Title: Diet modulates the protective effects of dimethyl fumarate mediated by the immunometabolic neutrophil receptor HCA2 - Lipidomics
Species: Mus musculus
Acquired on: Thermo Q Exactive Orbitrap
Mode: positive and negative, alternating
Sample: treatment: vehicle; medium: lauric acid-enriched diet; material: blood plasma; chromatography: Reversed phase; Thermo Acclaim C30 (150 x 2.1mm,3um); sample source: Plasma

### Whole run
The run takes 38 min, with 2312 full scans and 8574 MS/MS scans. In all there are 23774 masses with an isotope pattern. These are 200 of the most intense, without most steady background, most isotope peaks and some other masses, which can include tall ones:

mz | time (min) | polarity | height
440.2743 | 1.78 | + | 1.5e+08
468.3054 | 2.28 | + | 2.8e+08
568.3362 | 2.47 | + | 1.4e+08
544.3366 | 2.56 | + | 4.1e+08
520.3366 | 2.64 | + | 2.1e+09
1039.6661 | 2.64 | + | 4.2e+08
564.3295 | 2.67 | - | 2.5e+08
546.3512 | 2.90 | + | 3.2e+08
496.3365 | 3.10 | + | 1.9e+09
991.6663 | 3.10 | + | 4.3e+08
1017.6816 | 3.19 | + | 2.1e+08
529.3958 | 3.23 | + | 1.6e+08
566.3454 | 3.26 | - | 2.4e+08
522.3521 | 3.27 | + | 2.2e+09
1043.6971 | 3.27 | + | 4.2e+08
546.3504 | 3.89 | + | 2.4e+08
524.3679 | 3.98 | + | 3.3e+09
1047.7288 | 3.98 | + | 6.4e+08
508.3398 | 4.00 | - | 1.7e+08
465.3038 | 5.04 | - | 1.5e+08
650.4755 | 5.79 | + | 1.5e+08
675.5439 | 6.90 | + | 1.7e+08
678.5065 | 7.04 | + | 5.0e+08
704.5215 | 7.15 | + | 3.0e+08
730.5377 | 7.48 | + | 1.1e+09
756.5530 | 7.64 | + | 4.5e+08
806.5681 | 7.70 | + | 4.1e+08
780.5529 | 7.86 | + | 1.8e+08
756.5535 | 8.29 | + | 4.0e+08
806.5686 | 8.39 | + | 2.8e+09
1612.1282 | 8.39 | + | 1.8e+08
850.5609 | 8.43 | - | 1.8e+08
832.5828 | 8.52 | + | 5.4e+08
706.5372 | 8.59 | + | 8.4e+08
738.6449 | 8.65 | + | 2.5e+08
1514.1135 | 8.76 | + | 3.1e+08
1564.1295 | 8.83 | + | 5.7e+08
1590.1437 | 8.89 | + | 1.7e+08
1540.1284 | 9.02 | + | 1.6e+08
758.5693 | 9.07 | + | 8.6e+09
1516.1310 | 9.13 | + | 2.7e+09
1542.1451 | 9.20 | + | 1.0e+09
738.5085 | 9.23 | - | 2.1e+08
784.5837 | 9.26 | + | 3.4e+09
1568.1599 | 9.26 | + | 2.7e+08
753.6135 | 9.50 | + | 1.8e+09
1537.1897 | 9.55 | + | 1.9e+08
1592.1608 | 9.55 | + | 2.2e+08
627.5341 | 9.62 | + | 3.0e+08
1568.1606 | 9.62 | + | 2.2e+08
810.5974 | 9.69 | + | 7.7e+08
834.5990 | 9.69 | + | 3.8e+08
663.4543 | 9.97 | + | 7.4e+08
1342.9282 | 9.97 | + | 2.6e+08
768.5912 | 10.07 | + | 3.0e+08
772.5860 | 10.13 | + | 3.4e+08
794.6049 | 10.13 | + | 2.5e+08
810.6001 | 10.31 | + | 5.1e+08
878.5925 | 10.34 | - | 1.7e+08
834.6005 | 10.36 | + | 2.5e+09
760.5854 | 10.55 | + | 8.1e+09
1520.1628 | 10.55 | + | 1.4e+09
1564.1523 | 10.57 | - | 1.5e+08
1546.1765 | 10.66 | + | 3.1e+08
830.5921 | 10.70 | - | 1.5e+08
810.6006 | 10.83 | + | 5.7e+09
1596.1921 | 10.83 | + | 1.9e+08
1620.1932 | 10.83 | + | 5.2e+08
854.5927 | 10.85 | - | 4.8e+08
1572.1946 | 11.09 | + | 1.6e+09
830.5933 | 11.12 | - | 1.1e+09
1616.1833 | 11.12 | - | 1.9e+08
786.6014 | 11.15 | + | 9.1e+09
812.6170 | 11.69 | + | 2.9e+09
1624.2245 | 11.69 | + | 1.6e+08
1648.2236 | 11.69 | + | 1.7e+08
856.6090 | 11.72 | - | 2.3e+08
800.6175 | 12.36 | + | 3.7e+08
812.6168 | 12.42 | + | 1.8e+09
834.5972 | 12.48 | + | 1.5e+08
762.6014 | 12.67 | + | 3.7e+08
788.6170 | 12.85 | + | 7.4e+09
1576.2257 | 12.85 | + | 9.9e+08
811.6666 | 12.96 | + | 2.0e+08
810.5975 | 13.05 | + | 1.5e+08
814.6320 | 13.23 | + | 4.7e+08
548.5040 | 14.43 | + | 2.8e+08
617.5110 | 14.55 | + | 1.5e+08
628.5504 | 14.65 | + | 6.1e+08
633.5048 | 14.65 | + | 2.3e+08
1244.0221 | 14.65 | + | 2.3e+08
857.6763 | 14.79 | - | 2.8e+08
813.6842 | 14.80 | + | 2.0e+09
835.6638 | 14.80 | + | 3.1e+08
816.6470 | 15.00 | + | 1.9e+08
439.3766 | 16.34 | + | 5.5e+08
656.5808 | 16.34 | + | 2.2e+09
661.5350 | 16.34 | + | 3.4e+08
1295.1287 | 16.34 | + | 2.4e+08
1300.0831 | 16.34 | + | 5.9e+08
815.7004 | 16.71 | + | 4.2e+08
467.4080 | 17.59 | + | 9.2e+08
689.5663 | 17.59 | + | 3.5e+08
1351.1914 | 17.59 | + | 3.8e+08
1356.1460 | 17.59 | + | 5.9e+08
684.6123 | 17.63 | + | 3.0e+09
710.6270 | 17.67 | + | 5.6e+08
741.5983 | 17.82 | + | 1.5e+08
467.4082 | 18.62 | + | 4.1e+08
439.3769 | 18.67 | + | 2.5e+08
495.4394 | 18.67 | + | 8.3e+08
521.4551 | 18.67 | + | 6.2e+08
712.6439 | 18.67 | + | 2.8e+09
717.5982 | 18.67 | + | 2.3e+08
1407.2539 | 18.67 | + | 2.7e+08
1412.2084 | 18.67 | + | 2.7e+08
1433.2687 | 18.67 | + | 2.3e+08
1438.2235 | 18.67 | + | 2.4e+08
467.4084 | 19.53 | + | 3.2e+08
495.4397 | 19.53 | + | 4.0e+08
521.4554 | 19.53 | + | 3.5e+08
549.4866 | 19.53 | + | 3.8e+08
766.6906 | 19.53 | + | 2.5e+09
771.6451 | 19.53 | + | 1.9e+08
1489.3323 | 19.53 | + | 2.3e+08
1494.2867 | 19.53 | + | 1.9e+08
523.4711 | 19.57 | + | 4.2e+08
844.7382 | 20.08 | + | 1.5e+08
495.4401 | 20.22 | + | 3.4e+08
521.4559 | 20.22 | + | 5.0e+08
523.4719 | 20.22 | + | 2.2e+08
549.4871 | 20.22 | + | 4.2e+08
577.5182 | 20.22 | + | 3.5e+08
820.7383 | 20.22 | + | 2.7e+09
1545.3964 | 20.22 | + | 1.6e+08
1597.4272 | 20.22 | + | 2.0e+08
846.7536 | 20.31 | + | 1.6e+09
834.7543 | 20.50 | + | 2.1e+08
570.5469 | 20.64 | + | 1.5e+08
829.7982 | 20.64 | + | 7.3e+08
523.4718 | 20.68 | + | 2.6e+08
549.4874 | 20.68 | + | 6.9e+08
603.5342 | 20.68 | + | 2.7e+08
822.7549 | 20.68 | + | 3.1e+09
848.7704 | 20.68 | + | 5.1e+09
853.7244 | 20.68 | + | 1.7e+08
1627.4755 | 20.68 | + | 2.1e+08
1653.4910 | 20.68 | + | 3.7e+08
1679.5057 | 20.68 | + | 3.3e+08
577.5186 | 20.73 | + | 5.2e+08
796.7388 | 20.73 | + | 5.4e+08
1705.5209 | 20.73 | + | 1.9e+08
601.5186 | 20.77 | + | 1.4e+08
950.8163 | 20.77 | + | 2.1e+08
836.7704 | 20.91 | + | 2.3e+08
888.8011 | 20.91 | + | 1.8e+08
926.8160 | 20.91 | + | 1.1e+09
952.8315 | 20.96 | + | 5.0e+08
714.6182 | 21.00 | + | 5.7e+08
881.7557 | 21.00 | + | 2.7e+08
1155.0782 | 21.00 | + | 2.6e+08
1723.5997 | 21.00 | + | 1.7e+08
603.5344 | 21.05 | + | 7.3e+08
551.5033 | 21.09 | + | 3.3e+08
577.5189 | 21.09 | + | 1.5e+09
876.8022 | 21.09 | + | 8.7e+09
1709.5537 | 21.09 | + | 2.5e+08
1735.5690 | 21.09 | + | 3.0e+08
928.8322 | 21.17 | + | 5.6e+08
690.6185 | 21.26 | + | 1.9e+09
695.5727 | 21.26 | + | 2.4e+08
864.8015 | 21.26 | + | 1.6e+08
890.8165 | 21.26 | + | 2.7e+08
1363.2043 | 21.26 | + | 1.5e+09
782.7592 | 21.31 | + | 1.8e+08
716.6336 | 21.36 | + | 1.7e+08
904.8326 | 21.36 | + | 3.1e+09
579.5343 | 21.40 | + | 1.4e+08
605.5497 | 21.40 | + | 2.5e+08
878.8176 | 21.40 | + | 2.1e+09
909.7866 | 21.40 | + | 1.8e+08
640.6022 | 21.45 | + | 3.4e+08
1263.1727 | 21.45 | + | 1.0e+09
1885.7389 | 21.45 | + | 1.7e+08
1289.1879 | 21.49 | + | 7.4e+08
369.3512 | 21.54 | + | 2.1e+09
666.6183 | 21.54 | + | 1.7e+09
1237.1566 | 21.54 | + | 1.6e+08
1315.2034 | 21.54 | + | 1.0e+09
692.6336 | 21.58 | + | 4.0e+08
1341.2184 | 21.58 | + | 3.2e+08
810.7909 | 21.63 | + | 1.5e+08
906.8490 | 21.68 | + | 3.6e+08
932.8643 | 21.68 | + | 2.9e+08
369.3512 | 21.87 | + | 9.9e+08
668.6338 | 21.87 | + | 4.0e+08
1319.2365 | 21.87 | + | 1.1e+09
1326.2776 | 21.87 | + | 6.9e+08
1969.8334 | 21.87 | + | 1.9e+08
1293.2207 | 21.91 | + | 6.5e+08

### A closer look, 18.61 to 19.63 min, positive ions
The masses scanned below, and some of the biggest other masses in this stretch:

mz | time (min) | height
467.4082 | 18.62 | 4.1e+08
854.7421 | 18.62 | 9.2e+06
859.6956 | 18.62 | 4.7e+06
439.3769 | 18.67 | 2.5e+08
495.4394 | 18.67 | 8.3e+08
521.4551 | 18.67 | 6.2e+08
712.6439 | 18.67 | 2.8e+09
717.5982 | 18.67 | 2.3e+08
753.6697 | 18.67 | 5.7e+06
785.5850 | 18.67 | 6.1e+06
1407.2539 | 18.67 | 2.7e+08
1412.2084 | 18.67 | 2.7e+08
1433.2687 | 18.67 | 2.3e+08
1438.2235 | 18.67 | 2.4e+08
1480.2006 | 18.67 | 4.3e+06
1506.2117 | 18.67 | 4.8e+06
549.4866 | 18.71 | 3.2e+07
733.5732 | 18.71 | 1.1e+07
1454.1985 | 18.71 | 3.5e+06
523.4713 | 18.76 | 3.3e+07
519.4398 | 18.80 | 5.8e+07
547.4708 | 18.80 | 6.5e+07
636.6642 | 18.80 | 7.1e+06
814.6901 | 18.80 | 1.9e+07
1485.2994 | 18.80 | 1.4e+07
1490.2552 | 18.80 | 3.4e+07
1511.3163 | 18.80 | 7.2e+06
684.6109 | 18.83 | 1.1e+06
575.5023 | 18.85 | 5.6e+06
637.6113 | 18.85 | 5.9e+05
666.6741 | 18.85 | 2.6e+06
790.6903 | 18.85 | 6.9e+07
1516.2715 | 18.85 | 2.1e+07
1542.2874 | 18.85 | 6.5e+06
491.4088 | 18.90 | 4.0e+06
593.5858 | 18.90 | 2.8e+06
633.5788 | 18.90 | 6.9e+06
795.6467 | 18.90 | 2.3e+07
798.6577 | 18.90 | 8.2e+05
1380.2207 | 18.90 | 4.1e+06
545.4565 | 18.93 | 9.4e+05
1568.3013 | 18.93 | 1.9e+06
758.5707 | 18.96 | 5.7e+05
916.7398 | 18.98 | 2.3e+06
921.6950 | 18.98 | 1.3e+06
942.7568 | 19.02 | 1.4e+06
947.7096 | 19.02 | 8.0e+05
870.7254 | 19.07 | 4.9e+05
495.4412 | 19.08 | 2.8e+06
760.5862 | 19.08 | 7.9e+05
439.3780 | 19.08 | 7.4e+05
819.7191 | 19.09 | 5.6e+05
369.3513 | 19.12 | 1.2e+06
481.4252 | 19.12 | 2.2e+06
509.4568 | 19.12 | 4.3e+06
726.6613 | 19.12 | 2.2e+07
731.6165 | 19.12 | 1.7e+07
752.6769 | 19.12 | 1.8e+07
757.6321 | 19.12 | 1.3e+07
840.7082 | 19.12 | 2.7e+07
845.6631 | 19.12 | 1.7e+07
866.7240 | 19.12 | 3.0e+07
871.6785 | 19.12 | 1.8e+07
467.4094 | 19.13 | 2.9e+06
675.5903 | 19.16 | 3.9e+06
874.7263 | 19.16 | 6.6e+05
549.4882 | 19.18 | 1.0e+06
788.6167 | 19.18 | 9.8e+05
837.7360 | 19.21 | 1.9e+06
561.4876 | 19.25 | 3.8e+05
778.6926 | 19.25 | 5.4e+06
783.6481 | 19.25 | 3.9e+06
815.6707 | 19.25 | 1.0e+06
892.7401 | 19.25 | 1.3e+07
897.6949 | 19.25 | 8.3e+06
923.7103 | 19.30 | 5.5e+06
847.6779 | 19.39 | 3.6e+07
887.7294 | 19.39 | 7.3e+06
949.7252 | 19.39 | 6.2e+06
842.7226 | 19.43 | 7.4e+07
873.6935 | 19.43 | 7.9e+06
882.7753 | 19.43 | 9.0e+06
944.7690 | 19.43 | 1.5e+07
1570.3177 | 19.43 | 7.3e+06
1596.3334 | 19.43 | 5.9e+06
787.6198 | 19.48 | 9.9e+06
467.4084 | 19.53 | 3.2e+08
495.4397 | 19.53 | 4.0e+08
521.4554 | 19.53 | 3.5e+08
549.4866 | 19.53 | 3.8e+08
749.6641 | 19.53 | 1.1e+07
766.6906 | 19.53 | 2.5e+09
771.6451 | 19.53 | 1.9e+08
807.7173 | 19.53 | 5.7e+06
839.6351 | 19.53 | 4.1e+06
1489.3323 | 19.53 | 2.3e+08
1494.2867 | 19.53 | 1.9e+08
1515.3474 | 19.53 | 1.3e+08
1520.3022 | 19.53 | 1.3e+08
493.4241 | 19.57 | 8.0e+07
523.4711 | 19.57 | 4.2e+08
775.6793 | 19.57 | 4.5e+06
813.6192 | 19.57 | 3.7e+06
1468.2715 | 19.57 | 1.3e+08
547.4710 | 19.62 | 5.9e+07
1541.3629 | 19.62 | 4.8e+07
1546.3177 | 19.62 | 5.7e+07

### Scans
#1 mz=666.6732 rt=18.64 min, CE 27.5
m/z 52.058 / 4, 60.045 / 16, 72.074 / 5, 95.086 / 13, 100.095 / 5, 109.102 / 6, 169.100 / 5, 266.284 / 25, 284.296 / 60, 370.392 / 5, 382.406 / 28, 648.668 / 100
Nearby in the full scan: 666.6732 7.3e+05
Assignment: Likely formula C43H87NO3 ([M+H]+, ion C43H88NO3+).

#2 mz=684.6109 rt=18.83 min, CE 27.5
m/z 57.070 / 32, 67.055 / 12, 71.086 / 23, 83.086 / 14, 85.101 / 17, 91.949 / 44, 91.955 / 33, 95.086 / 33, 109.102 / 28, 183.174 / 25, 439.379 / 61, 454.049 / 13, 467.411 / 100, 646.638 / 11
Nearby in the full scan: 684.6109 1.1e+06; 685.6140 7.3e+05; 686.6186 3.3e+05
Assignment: Level 3: TG 38:0 | C41H78O6 | [M+NH4]+.

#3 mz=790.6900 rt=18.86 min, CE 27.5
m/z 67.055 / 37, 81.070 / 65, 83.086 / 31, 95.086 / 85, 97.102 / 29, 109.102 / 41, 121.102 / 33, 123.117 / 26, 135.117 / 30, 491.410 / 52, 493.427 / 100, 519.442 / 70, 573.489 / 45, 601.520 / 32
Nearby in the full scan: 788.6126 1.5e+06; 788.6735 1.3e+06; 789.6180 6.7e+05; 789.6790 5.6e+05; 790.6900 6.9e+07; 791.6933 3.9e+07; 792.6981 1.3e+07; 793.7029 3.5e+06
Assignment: [M+NH4]+ of TG 46:3, C49H88O6 (rule-based lipid annotation).

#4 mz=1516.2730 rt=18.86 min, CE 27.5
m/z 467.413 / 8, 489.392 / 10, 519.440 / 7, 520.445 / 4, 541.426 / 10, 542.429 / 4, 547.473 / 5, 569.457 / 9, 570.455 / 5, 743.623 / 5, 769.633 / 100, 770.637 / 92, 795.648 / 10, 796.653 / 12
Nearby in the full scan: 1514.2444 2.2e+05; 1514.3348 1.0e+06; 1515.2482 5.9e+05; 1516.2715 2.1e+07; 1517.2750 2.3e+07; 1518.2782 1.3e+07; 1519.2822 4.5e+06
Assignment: Composition C94H172NaO12+; not identified further. This ion alone may not settle the call. Much of the strong signal is not assigned to this ion.

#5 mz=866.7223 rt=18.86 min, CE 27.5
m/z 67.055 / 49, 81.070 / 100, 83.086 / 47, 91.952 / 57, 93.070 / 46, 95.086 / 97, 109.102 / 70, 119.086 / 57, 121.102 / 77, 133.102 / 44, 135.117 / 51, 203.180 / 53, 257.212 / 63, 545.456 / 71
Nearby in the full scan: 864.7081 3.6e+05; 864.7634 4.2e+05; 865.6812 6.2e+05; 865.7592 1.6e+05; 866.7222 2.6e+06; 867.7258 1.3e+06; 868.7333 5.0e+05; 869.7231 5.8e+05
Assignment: Likely formula C55H92O6 ([M+NH4]+, ion C55H96NO6+).

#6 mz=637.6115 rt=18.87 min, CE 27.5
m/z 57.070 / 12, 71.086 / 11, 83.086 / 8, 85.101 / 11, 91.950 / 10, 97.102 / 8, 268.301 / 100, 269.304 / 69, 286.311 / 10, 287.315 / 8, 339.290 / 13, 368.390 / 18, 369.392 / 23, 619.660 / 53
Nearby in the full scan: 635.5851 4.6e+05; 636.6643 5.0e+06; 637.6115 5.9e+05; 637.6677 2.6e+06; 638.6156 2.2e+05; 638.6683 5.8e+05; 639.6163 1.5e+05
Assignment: Small ions: 97.102 C7H13+, 85.101 C6H13+, 83.086 C6H11+, 71.086 C5H11+, 57.070 C4H9+. No formula scored well. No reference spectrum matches. The spectrum may be mixed.

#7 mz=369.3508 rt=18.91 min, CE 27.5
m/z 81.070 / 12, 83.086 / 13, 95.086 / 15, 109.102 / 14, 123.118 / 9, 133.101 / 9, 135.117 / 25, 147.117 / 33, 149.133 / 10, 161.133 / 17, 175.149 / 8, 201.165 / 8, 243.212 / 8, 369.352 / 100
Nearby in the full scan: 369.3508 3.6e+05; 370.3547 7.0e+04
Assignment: Composition C27H45+; not identified further. Class: Steroids and steroid derivatives.

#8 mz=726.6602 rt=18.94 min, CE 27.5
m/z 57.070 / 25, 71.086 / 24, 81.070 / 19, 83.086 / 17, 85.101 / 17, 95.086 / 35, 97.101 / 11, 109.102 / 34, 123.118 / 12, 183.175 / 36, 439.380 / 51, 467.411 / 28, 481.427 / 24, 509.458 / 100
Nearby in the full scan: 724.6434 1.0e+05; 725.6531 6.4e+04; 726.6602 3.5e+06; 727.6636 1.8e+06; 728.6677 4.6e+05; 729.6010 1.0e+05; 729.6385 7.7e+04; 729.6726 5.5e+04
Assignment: triacylglycerol; TG 41:0; C44H84O6; [M+NH4]+.

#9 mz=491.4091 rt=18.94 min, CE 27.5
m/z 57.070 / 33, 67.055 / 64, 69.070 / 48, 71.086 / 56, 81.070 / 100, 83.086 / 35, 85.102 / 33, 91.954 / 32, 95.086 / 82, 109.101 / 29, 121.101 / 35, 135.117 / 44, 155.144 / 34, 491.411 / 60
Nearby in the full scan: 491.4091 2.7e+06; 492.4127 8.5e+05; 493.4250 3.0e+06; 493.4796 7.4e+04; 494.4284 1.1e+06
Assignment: Elutes with scan 3, which has this ion among its fragments, so it may be a piece broken off in the ion source. Going by this scan only: Likely formula C31H56O5 ([M+H-H2O]+, ion C31H55O4+). Class: Glycerolipids.

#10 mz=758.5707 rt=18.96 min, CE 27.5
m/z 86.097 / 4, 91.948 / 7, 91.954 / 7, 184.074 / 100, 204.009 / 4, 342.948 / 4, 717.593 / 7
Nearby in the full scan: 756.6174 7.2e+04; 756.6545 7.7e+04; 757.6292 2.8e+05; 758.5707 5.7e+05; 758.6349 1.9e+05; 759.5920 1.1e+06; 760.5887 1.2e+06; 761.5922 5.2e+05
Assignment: Lipid: PC 34:2 (C42H80NO8P, [M+H]+).

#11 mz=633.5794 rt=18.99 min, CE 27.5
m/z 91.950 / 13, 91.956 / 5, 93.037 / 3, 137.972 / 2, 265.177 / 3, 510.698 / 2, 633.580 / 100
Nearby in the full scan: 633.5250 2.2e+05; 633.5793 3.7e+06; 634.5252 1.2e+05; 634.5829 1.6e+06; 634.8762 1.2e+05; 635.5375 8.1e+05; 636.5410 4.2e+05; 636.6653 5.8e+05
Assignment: Likely inorganic or metal-containing ion.

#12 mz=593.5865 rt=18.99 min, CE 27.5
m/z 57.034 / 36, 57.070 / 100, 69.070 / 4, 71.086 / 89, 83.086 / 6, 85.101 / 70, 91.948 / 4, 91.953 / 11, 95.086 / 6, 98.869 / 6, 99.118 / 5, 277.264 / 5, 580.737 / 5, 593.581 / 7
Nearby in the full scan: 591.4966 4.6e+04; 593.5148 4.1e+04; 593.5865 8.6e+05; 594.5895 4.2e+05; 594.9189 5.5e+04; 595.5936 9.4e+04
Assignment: Small ions: 95.086 C7H11+, 85.101 C6H13+, 71.086 C5H11+, 57.070 C4H9+, 57.034 C3H5O+. Formula candidates: C39H77O3+, score 0.85. The first would be C39H76O3 as [M+H]+. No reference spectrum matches.

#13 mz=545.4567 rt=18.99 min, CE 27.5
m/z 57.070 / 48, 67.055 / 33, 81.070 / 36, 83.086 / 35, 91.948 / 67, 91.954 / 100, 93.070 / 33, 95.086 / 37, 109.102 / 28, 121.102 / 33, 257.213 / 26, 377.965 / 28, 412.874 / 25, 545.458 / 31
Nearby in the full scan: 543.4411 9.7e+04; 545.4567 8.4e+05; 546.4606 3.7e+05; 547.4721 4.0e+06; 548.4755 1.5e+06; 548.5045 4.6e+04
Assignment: Best ion formula, uncertain: C33H62NaO4+. This ion alone may not settle the call.

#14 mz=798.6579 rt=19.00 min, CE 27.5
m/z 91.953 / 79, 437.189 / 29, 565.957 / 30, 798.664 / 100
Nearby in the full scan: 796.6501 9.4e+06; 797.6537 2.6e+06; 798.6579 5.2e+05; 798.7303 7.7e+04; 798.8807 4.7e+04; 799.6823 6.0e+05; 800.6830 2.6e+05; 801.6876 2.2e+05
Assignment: Best ion formula, uncertain: C48H89NNaO6+. This ion alone may not settle the call.

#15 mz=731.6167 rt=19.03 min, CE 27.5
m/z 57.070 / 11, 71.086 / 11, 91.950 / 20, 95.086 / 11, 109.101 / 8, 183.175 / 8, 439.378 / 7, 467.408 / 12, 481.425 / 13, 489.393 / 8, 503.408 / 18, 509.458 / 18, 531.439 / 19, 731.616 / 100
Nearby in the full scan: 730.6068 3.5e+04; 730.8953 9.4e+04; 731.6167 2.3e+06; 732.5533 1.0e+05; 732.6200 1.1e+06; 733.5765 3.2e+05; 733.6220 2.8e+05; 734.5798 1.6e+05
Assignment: Elutes with scan 8, and the two masses fit one molecule, C44H84O6, as [M+NH4]+ there and [M+Na]+ here. That would make the ion C44H84NaO6+.

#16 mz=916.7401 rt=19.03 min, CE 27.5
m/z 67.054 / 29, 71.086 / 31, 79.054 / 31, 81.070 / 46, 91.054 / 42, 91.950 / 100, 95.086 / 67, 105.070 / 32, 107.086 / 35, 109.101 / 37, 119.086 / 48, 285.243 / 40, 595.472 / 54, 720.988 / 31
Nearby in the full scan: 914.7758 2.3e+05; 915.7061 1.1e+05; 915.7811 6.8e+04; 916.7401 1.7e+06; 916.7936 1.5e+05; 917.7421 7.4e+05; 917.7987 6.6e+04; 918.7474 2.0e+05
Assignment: Composition C59H98NO6+; not identified further. Class: Glycerolipids.

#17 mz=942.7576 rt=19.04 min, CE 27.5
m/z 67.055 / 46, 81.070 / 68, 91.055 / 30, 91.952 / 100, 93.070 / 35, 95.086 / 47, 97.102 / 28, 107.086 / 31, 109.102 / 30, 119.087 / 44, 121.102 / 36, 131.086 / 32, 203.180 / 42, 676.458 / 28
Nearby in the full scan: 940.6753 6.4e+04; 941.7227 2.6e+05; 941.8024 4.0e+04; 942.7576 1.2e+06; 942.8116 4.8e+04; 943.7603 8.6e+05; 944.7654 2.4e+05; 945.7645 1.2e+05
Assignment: Composition C61H100NO6+; not identified further.

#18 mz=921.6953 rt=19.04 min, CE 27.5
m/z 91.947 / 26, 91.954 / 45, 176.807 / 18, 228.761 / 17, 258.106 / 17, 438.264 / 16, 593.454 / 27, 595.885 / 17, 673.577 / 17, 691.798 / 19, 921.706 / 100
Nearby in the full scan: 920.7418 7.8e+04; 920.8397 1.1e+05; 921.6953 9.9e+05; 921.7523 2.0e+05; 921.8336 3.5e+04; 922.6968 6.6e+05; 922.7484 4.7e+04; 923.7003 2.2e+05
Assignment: Composition C59H94NaO6+; not identified further. This ion alone may not settle the call.

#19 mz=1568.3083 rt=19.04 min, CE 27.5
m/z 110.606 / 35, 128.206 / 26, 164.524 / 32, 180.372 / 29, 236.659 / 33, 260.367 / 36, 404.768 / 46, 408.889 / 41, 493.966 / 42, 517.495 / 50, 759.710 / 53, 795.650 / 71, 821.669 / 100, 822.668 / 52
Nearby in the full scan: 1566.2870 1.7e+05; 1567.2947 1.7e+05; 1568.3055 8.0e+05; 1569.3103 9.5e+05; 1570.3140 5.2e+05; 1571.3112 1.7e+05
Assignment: Best ion formula, uncertain: C98H176NaO12+. This ion alone may not settle the call. Much of the strong signal is not assigned to this ion.

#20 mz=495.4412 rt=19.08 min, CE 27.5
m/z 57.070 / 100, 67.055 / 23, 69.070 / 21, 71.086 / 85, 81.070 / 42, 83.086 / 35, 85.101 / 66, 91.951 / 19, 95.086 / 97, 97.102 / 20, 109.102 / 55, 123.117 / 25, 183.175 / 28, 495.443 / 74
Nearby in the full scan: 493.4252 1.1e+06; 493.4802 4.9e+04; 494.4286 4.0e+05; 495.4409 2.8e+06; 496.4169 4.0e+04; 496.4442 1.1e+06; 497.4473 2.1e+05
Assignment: Best ion formula, uncertain: C31H59O4+.

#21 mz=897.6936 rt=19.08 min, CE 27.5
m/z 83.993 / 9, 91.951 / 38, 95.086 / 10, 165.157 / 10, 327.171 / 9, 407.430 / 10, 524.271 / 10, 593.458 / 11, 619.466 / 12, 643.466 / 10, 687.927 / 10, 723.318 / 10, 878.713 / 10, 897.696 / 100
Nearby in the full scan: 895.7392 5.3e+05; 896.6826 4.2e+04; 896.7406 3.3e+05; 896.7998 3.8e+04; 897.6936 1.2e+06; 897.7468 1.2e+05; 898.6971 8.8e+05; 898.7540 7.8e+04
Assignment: Composition C57H94NaO6+; not identified further. This scan alone may not settle the call.

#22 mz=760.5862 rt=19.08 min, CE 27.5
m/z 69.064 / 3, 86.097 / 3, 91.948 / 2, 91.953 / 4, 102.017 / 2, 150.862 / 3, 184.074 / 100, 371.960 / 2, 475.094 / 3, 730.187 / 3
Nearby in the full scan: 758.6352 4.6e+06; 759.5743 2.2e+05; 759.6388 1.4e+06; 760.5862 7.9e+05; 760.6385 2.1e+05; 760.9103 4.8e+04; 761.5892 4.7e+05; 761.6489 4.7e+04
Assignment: Level 3: PC 34:1 | C42H82NO8P | [M+H]+.

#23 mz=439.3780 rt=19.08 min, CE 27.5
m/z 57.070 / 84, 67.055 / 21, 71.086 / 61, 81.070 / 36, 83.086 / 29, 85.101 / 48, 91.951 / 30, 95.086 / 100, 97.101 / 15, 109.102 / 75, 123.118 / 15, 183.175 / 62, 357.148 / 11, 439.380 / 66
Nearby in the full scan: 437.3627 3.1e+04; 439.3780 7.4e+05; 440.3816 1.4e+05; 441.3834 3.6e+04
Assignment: Likely formula C27H52O5 ([M+H-H2O]+, ion C27H51O4+). Class: Glycerolipids.

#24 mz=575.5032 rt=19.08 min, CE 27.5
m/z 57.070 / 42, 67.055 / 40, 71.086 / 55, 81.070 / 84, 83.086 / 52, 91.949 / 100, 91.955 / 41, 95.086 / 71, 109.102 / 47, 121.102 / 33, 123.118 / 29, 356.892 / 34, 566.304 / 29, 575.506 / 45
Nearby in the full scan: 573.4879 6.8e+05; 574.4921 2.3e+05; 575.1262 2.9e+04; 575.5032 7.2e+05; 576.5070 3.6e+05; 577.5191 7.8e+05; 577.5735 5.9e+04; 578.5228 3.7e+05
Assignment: Best ion formula, uncertain: C37H67O4+. The call may need more than this one scan.

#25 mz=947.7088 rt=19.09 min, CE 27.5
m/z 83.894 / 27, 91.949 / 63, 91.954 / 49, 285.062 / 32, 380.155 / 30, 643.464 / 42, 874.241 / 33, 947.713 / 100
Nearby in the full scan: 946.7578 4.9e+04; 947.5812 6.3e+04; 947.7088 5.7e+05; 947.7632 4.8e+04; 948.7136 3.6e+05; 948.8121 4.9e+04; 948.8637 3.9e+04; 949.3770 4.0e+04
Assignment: Composition C61H96NaO6+; not identified further. This ion alone may not settle the call. Much of the strong signal is not assigned to this ion.

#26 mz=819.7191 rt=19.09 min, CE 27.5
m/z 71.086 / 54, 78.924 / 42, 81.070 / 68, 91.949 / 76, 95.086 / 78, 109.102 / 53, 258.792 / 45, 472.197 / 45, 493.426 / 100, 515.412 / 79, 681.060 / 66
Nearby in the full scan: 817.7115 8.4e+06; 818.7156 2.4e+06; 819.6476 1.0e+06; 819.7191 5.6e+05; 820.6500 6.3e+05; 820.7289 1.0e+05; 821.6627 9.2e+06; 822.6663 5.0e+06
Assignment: Composition C50H95N2O6+; not identified further. This ion alone may not settle the call.

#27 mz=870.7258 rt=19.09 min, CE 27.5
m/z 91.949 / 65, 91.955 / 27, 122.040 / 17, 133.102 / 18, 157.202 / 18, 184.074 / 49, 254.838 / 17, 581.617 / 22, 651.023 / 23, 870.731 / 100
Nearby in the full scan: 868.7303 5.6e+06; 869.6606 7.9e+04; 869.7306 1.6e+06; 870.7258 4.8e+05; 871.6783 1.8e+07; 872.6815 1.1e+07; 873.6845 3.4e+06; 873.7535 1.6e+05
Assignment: Formula only (level 4): ion C51H101NO7P+; adduct uncertain.

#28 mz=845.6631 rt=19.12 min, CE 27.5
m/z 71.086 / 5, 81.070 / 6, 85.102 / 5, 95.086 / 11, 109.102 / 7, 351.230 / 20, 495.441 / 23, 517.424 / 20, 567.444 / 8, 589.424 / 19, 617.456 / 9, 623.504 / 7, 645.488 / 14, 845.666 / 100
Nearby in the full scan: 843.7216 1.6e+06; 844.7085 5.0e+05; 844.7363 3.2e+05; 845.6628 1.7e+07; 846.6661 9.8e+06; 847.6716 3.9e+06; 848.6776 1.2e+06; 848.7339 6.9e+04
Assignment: Best ion formula, uncertain: C53H90NaO6+.

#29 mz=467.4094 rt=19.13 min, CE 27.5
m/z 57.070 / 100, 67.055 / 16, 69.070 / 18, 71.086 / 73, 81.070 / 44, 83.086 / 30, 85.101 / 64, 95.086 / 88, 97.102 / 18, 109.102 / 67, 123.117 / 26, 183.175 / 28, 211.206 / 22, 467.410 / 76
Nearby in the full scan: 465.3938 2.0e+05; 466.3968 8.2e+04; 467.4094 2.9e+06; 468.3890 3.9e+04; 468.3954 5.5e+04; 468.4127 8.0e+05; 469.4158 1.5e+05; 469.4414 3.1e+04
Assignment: Best ion formula, uncertain: C29H55O4+.

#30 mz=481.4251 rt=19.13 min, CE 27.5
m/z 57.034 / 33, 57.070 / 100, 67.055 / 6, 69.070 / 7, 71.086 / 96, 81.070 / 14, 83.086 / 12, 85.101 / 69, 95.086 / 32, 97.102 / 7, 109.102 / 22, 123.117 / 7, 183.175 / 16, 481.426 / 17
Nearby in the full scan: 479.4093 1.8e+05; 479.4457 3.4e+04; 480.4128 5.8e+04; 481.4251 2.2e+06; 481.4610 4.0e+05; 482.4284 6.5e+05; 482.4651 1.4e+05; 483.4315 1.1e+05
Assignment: Appears at about the same time as scan 8, whose fragments include this mass, so it may be a piece broken off in the ion source. Without that clue: Composition C30H57O4+; not identified further. Class: Glycerolipids. May be an in-source fragment.

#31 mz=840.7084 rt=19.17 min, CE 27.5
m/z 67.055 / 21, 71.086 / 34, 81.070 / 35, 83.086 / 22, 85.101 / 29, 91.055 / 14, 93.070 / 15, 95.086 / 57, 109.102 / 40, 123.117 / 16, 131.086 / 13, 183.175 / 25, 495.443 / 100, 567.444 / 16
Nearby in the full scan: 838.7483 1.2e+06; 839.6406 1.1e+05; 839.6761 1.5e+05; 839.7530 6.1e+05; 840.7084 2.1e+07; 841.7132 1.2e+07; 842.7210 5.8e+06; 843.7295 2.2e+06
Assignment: Lipid: TG 50:6 (C53H90O6, [M+NH4]+).

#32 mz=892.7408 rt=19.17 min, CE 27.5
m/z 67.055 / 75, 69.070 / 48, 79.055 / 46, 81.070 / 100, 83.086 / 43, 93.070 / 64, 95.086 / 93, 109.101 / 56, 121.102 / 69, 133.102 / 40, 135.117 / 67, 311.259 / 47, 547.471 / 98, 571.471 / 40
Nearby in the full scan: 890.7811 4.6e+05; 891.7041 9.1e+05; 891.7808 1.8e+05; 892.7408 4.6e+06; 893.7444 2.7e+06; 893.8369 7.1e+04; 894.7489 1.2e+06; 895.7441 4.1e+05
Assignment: [M+NH4]+ of TG 54:8, C57H94O6 (rule-based lipid annotation).

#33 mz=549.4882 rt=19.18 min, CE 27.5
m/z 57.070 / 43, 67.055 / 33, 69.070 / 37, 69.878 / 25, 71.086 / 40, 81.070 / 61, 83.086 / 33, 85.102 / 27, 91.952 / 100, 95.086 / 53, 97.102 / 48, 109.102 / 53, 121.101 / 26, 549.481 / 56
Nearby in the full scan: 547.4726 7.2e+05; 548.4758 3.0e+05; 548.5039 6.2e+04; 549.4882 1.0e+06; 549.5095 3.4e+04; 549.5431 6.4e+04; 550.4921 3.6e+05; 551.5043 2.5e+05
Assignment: Small ions: 109.102 C8H13+, 97.102 C7H13+, 95.086 C7H11+, 81.070 C6H9+, 57.070 C4H9+. No formula scored well. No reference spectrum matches.

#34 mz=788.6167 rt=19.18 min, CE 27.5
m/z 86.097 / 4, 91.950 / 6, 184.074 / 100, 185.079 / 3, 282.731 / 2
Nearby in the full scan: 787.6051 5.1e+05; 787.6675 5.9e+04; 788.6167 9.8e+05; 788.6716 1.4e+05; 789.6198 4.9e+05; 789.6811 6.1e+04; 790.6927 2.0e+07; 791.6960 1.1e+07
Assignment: Level 3: PC 36:1 | C44H86NO8P | [M+H]+.

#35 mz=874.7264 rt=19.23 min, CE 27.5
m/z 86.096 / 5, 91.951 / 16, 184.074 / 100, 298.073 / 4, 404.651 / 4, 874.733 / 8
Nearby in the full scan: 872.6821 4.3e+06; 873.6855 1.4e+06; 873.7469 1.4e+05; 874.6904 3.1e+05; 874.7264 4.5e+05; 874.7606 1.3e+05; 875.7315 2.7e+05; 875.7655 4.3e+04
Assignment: [M+H]+ of PC 42:0, C50H100NO8P (rule-based lipid annotation).

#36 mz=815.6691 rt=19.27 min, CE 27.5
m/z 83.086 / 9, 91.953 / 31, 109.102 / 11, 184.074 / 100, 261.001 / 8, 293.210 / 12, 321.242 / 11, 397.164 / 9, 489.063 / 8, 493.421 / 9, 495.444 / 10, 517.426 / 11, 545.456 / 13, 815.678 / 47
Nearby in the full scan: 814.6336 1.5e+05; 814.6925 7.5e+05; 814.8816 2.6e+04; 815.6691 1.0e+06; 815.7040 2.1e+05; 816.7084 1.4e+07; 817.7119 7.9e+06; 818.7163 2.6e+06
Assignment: Small ions: 109.102 C8H13+, 83.086 C6H11+. No formula scored well. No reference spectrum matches.

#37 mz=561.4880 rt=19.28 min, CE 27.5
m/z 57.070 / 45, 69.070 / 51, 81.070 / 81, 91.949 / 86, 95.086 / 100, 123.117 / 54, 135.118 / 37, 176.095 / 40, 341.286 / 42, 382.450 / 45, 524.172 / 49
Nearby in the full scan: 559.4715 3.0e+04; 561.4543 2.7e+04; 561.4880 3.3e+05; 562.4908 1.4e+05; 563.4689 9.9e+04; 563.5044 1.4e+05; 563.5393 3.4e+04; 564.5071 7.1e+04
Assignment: Best ion formula, uncertain: C36H65O4+.

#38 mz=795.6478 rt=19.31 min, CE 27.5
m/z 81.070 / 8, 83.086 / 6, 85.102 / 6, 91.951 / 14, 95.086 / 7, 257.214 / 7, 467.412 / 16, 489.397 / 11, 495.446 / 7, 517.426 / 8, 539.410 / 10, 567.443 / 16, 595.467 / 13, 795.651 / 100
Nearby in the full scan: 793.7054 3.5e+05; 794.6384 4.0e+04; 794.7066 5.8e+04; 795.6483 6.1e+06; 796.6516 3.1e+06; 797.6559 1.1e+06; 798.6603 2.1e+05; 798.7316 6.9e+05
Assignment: This mass peaks at the same time as that of scan 3, and together they fit one molecule, C49H88O6, as [M+NH4]+ there and [M+Na]+ here. So this ion is probably C49H88NaO6+.

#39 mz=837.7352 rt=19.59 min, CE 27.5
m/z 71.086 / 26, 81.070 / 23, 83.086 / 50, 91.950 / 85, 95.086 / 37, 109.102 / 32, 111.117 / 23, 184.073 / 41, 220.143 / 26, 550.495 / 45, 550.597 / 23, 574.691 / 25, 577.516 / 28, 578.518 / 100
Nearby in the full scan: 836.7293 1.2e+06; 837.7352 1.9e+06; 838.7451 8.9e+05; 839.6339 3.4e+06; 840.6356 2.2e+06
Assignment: Small ions: 109.102 C8H13+, 95.086 C7H11+, 83.086 C6H11+, 81.070 C6H9+, 71.086 C5H11+. No formula scored well. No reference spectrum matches.

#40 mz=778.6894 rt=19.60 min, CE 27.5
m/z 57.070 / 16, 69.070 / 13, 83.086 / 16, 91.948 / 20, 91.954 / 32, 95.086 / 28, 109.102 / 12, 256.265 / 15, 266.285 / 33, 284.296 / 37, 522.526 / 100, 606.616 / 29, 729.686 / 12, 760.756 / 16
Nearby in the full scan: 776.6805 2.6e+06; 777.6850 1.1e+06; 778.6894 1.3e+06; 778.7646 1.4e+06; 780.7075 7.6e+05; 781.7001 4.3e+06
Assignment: Small ions: 109.102 C8H13+, 95.086 C7H11+, 83.086 C6H11+, 69.070 C5H9+, 57.070 C4H9+. No formula scored well. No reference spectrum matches. The spectrum may be mixed.

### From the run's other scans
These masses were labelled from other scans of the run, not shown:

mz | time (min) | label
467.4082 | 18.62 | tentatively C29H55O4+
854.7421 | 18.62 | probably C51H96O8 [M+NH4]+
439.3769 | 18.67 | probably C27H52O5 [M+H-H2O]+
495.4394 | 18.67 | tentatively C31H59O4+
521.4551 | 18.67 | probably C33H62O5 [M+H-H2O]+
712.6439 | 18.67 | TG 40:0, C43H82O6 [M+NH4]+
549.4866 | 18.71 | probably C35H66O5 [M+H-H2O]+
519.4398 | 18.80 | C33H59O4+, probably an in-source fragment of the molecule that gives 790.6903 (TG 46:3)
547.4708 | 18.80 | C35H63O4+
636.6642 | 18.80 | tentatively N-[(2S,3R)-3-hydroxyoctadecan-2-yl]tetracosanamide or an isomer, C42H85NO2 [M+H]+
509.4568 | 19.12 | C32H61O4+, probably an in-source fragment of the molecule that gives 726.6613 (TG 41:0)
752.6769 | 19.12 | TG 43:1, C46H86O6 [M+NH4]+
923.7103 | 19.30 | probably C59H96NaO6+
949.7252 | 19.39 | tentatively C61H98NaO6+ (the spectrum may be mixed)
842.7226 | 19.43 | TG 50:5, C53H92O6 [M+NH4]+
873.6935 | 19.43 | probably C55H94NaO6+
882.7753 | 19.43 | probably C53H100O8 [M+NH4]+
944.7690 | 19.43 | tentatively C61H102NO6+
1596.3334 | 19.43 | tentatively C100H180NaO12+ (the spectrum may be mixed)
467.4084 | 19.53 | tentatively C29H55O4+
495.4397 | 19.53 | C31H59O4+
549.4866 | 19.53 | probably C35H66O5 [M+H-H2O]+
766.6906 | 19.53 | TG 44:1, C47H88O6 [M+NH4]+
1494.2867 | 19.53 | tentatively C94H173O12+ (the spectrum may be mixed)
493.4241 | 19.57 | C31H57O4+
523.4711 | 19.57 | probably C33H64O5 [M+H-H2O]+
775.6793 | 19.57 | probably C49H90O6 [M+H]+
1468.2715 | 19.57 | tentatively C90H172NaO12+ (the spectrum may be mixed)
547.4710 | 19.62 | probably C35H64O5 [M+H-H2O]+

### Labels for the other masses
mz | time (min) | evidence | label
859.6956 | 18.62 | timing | probably [M+Na]+ of the molecule that gives 854.7421 (C51H96O8)
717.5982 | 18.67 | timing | probably [M+Na]+ of the molecule that gives 712.6439 (TG 40:0)
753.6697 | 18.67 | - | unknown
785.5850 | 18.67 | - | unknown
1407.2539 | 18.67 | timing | probably [2M+NH4]+ of the molecule that gives 712.6439 (TG 40:0)
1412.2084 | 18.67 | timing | probably [2M+Na]+ of the molecule that gives 712.6439 (TG 40:0)
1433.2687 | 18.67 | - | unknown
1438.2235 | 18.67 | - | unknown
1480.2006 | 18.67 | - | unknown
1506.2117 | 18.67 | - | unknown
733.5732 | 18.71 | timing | probably [M+K]+ of the molecule that gives 712.6439 (TG 40:0)
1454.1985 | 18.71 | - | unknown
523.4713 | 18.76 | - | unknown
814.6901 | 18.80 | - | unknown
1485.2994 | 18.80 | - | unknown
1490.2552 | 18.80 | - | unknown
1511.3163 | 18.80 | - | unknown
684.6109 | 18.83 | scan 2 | TG 38:0, C41H78O6 [M+NH4]+
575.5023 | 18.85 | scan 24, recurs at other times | tentatively C37H67O4+ (perhaps background, or a peak's tail)
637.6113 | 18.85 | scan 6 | unknown
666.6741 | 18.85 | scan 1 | probably C43H87NO3 [M+H]+
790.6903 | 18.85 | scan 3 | TG 46:3, C49H88O6 [M+NH4]+
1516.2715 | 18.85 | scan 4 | probably C94H172NaO12+ (the spectrum may be mixed)
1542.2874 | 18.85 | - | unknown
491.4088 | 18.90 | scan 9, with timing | C31H55O4+, probably an in-source fragment of the molecule that gives 790.6903 (TG 46:3)
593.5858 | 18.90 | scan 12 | unknown
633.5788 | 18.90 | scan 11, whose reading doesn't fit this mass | unknown
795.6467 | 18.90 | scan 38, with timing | probably [M+Na]+ of the molecule that gives 790.6903 (TG 46:3)
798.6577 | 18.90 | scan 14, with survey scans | probably an isotope peak of 795.6467, and not the ion that its scan alone suggests
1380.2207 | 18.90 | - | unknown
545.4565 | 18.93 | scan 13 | tentatively C33H62NaO4+
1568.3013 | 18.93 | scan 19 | tentatively C98H176NaO12+ (the spectrum may be mixed)
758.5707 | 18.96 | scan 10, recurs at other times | PC 34:2, C42H80NO8P [M+H]+ (perhaps background, or a peak's tail)
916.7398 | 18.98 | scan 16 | C59H98NO6+
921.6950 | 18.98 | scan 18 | probably C59H94NaO6+
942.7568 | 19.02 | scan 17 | C61H100NO6+
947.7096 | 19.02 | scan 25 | probably C61H96NaO6+ (the spectrum may be mixed)
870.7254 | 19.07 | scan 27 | C51H101NO7P+
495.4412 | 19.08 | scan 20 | tentatively C31H59O4+
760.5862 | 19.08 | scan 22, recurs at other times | PC 34:1, C42H82NO8P [M+H]+ (perhaps background, or a peak's tail)
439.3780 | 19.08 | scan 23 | probably C27H52O5 [M+H-H2O]+
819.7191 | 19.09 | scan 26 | probably C50H95N2O6+
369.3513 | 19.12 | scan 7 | C27H45+
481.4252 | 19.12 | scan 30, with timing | C30H57O4+, probably an in-source fragment of the molecule that gives 726.6613 (TG 41:0)
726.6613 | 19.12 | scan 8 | TG 41:0, C44H84O6 [M+NH4]+
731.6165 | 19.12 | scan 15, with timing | probably [M+Na]+ of the molecule that gives 726.6613 (TG 41:0)
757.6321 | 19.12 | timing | probably [M+Na]+ of the molecule that gives 752.6769 (TG 43:1)
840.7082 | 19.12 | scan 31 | TG 50:6, C53H90O6 [M+NH4]+
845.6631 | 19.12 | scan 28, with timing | probably [M+Na]+ of the molecule that gives 840.7082 (TG 50:6)
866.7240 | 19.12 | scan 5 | probably C55H92O6 [M+NH4]+
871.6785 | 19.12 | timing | probably [M+Na]+ of the molecule that gives 866.7240 (C55H92O6)
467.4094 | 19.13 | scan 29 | tentatively C29H55O4+
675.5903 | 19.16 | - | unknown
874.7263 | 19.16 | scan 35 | PC 42:0, C50H100NO8P [M+H]+
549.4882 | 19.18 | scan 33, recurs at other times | unknown (perhaps background, or a peak's tail)
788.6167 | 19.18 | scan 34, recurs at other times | PC 36:1, C44H86NO8P [M+H]+ (perhaps background, or a peak's tail)
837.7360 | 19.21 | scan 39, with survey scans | probably an isotope peak of 836.7344
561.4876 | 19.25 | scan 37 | tentatively C36H65O4+
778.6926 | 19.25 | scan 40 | unknown
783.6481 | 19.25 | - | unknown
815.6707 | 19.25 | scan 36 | unknown
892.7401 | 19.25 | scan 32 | TG 54:8, C57H94O6 [M+NH4]+
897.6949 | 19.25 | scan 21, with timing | probably [M+Na]+ of the molecule that gives 892.7401 (TG 54:8)
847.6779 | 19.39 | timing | probably [M+Na]+ of the molecule that gives 842.7226 (TG 50:5)
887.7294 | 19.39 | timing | probably [M+Na]+ of the molecule that gives 882.7753 (C53H100O8)
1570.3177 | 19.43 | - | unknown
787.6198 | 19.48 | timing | probably [M+K]+ of the molecule that gives 766.6906 (TG 44:1)
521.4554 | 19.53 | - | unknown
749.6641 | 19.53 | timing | probably [M+H]+ of the molecule that gives 766.6906 (TG 44:1)
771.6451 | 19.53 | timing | probably [M+Na]+ of the molecule that gives 766.6906 (TG 44:1)
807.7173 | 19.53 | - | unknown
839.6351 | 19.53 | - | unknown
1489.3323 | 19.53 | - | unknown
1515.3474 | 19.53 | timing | probably [2M+NH4]+ of the molecule that gives 766.6906 (TG 44:1)
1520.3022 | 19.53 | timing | probably [2M+Na]+ of the molecule that gives 766.6906 (TG 44:1)
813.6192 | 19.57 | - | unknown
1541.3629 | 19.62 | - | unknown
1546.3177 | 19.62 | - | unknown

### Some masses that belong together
- At 18.62 min, 2 masses probably come from one molecule, C51H96O8: 854.7421 [M+NH4]+ and 859.6956 [M+Na]+.
- At 18.67 min, 5 masses probably come from one molecule, TG 40:0 (C43H82O6): 712.6439 [M+NH4]+, 717.5982 [M+Na]+, 733.5732 [M+K]+, 1412.2084 [2M+Na]+ and 1407.2539 [2M+NH4]+.
- At 18.85 min, 4 masses probably come from one molecule, TG 46:3 (C49H88O6): 790.6903 [M+NH4]+, 795.6467 [M+Na]+, 491.4088 fragment and 519.4398 fragment.
- At 19.12 min, 2 masses probably come from one molecule, TG 50:6 (C53H90O6): 840.7082 [M+NH4]+ and 845.6631 [M+Na]+.
- At 19.12 min, 4 masses probably come from one molecule, TG 41:0 (C44H84O6): 726.6613 [M+NH4]+, 731.6165 [M+Na]+, 481.4252 fragment and 509.4568 fragment.
- At 19.12 min, 2 masses probably come from one molecule, TG 43:1 (C46H86O6): 752.6769 [M+NH4]+ and 757.6321 [M+Na]+.
- At 19.12 min, 2 masses probably come from one molecule, C55H92O6: 866.7240 [M+NH4]+ and 871.6785 [M+Na]+.
- At 19.25 min, 2 masses probably come from one molecule, TG 54:8 (C57H94O6): 892.7401 [M+NH4]+ and 897.6949 [M+Na]+.
- At 19.43 min, 2 masses probably come from one molecule, TG 50:5 (C53H92O6): 842.7226 [M+NH4]+ and 847.6779 [M+Na]+.
- At 19.43 min, 2 masses probably come from one molecule, C53H100O8: 882.7753 [M+NH4]+ and 887.7294 [M+Na]+.
- At 19.53 min, 6 masses probably come from one molecule, TG 44:1 (C47H88O6): 766.6906 [M+NH4]+, 749.6641 [M+H]+, 771.6451 [M+Na]+, 787.6198 [M+K]+, 1520.3022 [2M+Na]+ and 1515.3474 [2M+NH4]+.